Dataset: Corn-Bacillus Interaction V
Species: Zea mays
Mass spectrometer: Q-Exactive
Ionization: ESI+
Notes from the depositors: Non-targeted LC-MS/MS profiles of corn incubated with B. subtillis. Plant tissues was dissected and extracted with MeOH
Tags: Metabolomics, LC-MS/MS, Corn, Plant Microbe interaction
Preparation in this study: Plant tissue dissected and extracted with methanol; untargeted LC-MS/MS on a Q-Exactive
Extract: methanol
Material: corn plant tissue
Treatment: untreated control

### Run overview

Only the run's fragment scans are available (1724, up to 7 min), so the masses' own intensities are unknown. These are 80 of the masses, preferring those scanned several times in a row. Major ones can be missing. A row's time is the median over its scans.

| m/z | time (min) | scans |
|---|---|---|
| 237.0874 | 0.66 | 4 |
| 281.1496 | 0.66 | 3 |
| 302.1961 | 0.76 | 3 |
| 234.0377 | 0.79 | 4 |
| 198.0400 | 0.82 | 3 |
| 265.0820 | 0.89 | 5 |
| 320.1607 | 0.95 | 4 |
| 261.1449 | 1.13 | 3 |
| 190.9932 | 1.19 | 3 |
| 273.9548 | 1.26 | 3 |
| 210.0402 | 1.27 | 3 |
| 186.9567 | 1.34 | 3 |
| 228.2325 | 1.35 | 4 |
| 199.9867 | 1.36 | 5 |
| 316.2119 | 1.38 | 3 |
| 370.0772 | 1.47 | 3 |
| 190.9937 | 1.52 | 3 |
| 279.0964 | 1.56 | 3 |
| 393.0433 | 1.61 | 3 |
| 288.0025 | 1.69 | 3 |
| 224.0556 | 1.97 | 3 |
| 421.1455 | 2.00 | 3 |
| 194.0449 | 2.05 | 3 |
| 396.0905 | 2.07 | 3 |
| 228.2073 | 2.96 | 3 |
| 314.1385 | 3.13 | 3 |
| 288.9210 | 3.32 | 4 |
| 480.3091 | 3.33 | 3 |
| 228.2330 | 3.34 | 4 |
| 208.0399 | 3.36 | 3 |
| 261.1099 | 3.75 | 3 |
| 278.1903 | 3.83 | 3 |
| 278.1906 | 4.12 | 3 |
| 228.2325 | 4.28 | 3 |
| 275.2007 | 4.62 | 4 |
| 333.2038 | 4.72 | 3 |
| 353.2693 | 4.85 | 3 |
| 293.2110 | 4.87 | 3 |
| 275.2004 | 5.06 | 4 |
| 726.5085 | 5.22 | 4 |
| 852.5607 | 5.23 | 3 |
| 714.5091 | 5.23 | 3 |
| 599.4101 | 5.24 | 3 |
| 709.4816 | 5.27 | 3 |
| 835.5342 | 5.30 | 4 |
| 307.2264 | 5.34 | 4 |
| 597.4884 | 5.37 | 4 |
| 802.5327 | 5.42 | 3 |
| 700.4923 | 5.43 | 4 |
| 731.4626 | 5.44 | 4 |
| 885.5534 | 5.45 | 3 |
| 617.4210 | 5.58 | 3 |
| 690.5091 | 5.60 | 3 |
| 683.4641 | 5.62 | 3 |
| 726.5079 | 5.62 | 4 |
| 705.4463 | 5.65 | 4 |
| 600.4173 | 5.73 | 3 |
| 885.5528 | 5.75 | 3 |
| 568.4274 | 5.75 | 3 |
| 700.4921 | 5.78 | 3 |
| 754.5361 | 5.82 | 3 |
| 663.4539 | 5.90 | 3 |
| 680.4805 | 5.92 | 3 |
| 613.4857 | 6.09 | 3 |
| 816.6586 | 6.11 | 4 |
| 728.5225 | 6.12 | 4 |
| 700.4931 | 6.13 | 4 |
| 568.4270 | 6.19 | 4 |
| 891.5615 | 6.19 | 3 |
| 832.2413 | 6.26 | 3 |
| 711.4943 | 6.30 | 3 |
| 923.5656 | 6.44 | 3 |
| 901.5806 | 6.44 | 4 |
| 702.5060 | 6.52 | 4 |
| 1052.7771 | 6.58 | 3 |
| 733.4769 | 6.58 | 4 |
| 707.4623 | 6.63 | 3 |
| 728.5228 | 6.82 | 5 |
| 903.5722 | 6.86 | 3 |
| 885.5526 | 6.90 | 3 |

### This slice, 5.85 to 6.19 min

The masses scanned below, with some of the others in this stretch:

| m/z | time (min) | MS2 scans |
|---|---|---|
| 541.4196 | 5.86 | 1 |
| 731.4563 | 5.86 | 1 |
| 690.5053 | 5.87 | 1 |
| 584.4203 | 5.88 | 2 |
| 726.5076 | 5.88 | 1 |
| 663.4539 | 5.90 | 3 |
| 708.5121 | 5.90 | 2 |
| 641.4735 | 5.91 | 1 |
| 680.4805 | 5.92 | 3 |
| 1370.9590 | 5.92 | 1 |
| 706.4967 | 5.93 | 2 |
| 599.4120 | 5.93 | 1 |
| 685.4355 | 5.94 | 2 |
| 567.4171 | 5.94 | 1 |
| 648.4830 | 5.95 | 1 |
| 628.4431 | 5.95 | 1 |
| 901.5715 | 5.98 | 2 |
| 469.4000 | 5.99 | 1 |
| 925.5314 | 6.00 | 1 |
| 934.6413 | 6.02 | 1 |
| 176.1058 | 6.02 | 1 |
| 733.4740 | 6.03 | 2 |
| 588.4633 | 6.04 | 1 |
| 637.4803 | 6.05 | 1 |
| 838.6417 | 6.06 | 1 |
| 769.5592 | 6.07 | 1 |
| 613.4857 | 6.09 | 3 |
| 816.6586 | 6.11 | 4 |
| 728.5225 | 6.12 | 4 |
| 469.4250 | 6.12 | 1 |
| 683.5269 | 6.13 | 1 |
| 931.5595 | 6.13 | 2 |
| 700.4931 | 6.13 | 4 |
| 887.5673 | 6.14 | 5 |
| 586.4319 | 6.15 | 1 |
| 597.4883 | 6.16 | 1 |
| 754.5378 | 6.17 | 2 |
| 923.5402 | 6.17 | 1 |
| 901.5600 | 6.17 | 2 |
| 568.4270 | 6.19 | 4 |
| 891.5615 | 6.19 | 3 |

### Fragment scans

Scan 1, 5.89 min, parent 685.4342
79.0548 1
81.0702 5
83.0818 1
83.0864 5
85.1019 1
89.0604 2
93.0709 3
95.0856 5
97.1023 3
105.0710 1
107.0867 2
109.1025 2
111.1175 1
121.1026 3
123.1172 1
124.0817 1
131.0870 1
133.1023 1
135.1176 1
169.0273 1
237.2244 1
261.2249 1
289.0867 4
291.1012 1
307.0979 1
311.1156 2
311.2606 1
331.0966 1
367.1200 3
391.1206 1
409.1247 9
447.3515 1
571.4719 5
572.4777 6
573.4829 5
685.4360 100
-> Tentative composition C42H63NaO4P+. This ion alone may not settle the call.

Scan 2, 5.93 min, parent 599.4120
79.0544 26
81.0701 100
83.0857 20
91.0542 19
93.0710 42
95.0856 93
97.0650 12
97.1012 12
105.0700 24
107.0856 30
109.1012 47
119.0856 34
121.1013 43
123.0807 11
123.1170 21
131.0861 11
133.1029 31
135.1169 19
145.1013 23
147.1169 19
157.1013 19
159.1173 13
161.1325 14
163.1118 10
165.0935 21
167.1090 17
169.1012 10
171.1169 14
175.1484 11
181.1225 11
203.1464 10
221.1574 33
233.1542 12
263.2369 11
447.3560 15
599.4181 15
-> Assigned ions: 95.0856 C7H11+, 81.0701 C6H9+. Tentative composition C40H55O4+. Estimated probability 0.72.

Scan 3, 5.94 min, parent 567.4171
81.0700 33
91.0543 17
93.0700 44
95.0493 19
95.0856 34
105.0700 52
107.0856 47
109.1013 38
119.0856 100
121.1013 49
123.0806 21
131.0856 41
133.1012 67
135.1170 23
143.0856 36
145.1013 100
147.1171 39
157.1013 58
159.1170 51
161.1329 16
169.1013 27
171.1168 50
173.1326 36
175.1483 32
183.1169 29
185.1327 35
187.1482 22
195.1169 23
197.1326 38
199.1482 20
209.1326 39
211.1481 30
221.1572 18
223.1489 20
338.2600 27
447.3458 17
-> Likely formula C40H54O2 ([M+H]+, ion C40H55O2+). Estimated probability 0.85.

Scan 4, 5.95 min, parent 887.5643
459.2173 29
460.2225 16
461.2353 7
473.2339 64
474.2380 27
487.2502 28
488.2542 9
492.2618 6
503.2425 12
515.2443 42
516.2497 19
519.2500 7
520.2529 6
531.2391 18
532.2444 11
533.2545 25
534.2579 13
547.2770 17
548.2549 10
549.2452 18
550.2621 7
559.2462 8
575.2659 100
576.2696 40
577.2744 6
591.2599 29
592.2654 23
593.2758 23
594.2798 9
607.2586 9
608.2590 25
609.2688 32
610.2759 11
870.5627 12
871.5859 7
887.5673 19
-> Assigned product ions: 609.2688 C35H37N4O6+, 575.2659 C35H35N4O4+. Tentative composition C55H75N4O6+. Estimated probability 0.68.

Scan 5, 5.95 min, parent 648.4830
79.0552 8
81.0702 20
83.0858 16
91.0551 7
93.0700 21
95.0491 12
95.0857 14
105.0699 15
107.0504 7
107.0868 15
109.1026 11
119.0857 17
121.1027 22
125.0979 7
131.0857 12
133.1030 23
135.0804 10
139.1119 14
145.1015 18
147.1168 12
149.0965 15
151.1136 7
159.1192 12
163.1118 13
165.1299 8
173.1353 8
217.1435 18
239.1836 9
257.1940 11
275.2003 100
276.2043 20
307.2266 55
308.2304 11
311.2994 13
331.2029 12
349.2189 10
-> By mass alone: 145.1015 C11H13+, 119.0857 C9H11+, 93.0700 C7H9+, 83.0858 C6H11+, 81.0702 C6H9+. No formula scored well. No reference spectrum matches.

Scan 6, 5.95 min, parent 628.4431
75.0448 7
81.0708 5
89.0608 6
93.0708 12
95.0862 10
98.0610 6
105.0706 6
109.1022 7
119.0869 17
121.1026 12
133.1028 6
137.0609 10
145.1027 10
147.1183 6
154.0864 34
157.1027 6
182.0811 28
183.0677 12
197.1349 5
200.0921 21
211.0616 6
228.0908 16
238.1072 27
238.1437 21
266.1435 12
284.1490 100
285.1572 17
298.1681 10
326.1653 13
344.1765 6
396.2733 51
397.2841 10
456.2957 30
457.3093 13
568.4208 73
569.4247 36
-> Losses from the precursor: C2H4O2 to 568.4208. Assigned product ions: 568.4208 C32H58NO7+, 456.2957 C24H42NO7+, 396.2733 C22H38NO5+, 284.1490 C14H22NO5+, 182.0811 C9H12NO3+, 154.0864 C8H12NO2+. Tentative composition C34H62NO9+. Estimated probability 0.84.

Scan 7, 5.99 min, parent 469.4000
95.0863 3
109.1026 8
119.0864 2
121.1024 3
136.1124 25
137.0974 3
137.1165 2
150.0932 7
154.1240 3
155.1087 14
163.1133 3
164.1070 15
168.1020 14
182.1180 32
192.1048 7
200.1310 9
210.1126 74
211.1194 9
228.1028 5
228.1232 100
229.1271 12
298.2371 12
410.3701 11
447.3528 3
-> By mass alone: 136.1124 C9H14N+. Candidate ion formulas, none certain: C27H53N2O4+, score 0.38. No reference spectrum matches.

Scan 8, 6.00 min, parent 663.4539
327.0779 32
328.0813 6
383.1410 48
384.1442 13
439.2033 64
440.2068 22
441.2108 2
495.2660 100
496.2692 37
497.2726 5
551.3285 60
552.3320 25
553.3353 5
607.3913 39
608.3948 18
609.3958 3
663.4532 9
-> Assigned ions: 607.3913 C38H56O4P+, 551.3285 C34H48O4P+, 495.2660 C30H40O4P+, 439.2033 C26H32O4P+, 383.1410 C22H24O4P+, 327.0779 C18H16O4P+. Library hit: Tris(2,4-di-tert-butylphenyl)phosphate; C42H63O4P; [M+H]+; CC(C)(C)c1ccc(OP(=O)(Oc2ccc(C(C)(C)C)cc2C(C)(C)C)Oc2ccc(C(C)(C)C)cc2C(C)(C)C)c(C(C)(C)C)c1.

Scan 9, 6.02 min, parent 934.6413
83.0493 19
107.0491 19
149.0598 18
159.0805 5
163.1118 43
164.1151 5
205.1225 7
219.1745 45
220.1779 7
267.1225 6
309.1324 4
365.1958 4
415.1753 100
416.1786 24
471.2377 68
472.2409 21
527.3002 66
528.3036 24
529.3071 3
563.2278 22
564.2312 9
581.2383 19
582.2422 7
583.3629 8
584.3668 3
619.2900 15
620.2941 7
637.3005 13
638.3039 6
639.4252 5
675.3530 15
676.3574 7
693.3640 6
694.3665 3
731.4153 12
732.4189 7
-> Fragment formulas: 471.2377 C27H35O7+, 415.1753 C23H27O7+. Likely CC(C)(C)c1cc(CCC(=O)OCC(CO)(COC(=O)CCc2cc(C(C)(C)C)c(O)c(C(C)(C)C)c2)COC(=O)CCc2cc(C(C)(C)C)c(O)c(C(C)(C)C)c2)cc(C(C)(C)C)c1O (C56H84O10, [M+NH4]+). Estimated probability 0.75.
Ranked candidates for C56H84O10 [M+NH4]+: CC(C)(C)c1cc(CCC(=O)OCC(CO)(COC(=O)CCc2cc(C(C)(C)C)c(O)c(C(C)(C)C)c2)COC(=O)CCc2cc(C(C)(C)C)c(O)c(C(C)(C)C)c2)cc(C(C)(C)C)c1O 75% | none of these 25%

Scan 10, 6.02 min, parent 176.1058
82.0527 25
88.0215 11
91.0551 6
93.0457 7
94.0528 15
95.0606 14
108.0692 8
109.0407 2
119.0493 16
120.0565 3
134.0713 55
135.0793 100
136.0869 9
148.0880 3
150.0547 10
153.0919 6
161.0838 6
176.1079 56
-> Tentative composition C11H14NO+. This scan alone may not settle the call.

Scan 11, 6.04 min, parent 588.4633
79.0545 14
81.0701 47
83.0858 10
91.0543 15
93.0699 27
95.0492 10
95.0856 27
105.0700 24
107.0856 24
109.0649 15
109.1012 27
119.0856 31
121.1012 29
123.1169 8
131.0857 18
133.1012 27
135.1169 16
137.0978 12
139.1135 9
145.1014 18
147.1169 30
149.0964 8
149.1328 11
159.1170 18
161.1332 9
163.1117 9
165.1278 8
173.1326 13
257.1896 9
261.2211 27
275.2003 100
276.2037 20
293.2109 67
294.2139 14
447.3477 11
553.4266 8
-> Peaks explained: 293.2109 C18H29O3+, 275.2003 C18H27O2+, 81.0701 C6H9+. Tentative composition C36H62NO5+. Estimated probability 0.59.

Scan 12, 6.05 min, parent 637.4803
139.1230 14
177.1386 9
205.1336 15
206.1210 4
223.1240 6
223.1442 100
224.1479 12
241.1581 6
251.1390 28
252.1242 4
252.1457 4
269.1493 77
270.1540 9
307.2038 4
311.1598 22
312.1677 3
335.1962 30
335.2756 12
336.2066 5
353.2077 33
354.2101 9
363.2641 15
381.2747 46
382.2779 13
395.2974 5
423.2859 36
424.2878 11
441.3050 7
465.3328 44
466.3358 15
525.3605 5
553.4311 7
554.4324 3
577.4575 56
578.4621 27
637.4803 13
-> Losses from the precursor: C2H4O2 to 577.4575. By mass alone: 139.1230 C8H15N2+. Candidate ion formulas, none certain: C36H65N2O7+, score 0.22. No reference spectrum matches.

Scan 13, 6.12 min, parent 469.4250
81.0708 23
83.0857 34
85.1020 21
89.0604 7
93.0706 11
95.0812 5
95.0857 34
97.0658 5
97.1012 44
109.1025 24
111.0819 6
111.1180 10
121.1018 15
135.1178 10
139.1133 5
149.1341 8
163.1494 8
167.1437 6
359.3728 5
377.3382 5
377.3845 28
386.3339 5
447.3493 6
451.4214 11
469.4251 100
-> Peaks explained: 97.1012 C7H13+, 83.0857 C6H11+. A weak lead: MG 26:1, C29H56O4, [M+H]+. Estimated probability 0.50.

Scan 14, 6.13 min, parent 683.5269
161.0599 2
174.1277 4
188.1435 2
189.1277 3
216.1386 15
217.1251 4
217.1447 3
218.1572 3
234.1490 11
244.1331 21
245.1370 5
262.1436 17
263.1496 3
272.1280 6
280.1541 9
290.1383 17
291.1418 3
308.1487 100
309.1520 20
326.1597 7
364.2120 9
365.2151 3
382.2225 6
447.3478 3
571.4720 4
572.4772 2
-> Assigned ions: 308.1487 C16H22NO5+, 244.1331 C15H18NO2+. Tentative composition C38H71N2O8+. Estimated probability 0.58.

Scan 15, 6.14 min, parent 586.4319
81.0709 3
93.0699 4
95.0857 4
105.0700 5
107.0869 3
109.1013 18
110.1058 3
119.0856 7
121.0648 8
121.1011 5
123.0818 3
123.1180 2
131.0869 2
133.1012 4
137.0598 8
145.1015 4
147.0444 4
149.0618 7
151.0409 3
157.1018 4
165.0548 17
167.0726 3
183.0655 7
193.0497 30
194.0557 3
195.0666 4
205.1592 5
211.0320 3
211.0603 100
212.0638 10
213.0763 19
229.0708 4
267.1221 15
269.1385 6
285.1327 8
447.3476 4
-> Fragment formulas: 267.1221 C14H19O5+, 213.0763 C10H13O5+, 211.0603 C10H11O5+, 193.0497 C10H9O4+, 165.0548 C9H9O3+, 109.1013 C8H13+. Likely formula C32H56O8 ([M+NH4]+, ion C32H60NO8+). Estimated probability 0.85.

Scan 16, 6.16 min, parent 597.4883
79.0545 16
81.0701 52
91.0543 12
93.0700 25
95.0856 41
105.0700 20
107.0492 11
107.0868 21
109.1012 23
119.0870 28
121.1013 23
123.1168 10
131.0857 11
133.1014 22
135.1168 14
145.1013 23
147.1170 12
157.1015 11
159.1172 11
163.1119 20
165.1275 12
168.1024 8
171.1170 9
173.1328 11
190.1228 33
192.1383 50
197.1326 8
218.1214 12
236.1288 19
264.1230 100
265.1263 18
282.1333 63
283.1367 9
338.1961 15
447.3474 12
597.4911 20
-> By mass alone: 145.1013 C11H13+, 121.1013 C9H13+, 95.0856 C7H11+, 93.0700 C7H9+, 81.0701 C6H9+. No formula scored well. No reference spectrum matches.

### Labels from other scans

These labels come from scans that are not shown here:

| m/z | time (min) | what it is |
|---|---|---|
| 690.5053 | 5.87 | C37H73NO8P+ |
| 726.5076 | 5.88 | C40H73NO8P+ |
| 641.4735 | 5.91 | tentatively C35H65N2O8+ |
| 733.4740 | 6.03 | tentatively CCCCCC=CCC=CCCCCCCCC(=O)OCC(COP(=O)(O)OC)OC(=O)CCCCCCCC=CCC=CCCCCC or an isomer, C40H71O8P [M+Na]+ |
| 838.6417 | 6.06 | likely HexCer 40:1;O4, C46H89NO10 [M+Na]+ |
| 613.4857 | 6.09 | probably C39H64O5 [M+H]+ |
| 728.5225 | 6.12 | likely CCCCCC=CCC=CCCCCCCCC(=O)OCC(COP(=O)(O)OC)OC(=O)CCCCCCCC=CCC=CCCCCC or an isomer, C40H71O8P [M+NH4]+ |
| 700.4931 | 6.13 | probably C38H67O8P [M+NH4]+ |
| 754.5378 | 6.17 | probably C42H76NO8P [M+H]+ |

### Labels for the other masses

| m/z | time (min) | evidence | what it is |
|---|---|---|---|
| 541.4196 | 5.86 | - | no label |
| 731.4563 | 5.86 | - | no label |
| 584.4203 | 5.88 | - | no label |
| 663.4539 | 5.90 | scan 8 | putatively Tris(2,4-di-tert-butylphenyl)phosphate, C42H63O4P [M+H]+, usually a lab contaminant |
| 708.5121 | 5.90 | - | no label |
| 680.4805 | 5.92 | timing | probably [M+NH4]+ of the molecule that gives 663.4539 (putatively Tris(2,4-di-tert-butylphenyl)phosphate), usually a lab contaminant |
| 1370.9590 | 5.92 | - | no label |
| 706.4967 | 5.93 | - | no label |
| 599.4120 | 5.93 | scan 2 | tentatively C40H55O4+ |
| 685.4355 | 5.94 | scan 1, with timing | probably [M+Na]+ of the molecule that gives 663.4539 (putatively Tris(2,4-di-tert-butylphenyl)phosphate), usually a lab contaminant |
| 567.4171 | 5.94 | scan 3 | probably C40H54O2 [M+H]+ |
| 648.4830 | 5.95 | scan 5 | no label |
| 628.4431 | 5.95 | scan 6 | tentatively C34H62NO9+ |
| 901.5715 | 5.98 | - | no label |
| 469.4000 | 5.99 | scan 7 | no label |
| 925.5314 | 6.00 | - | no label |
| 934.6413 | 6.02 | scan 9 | likely CC(C)(C)c1cc(CCC(=O)OCC(CO)(COC(=O)CCc2cc(C(C)(C)C)c(O)c(C(C)(C)C)c2)COC(=O)CCc2cc(C(C)(C)C)c(O)c(C(C)(C)C)c2)cc(C(C)(C)C)c1O, C56H84O10 [M+NH4]+, usually a lab contaminant |
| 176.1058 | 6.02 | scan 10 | tentatively C11H14NO+ |
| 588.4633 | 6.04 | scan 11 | tentatively C36H62NO5+ |
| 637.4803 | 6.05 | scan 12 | no label |
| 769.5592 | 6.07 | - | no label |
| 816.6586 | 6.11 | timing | probably [M+H]+ of the molecule that gives 838.6417 (likely HexCer 40:1;O4) |
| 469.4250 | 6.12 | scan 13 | tentatively MG 26:1, C29H56O4 [M+H]+ |
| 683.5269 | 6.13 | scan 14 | tentatively C38H71N2O8+ |
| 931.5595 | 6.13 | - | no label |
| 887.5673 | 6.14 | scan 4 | tentatively C55H75N4O6+ |
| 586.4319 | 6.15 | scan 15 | probably C32H56O8 [M+NH4]+ |
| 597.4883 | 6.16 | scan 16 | no label |
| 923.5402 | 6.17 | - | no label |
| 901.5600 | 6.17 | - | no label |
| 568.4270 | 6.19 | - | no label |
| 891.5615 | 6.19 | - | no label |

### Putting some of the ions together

- At 5.90 min, 3 masses probably come from one molecule, putatively Tris(2,4-di-tert-butylphenyl)phosphate (C42H63O4P), usually a lab contaminant: 663.4539 [M+H]+, 685.4355 [M+Na]+ and 680.4805 [M+NH4]+.
- At 6.06 min, 2 masses probably come from one molecule, likely HexCer 40:1;O4 (C46H89NO10): 838.6417 [M+Na]+ and 816.6586 [M+H]+.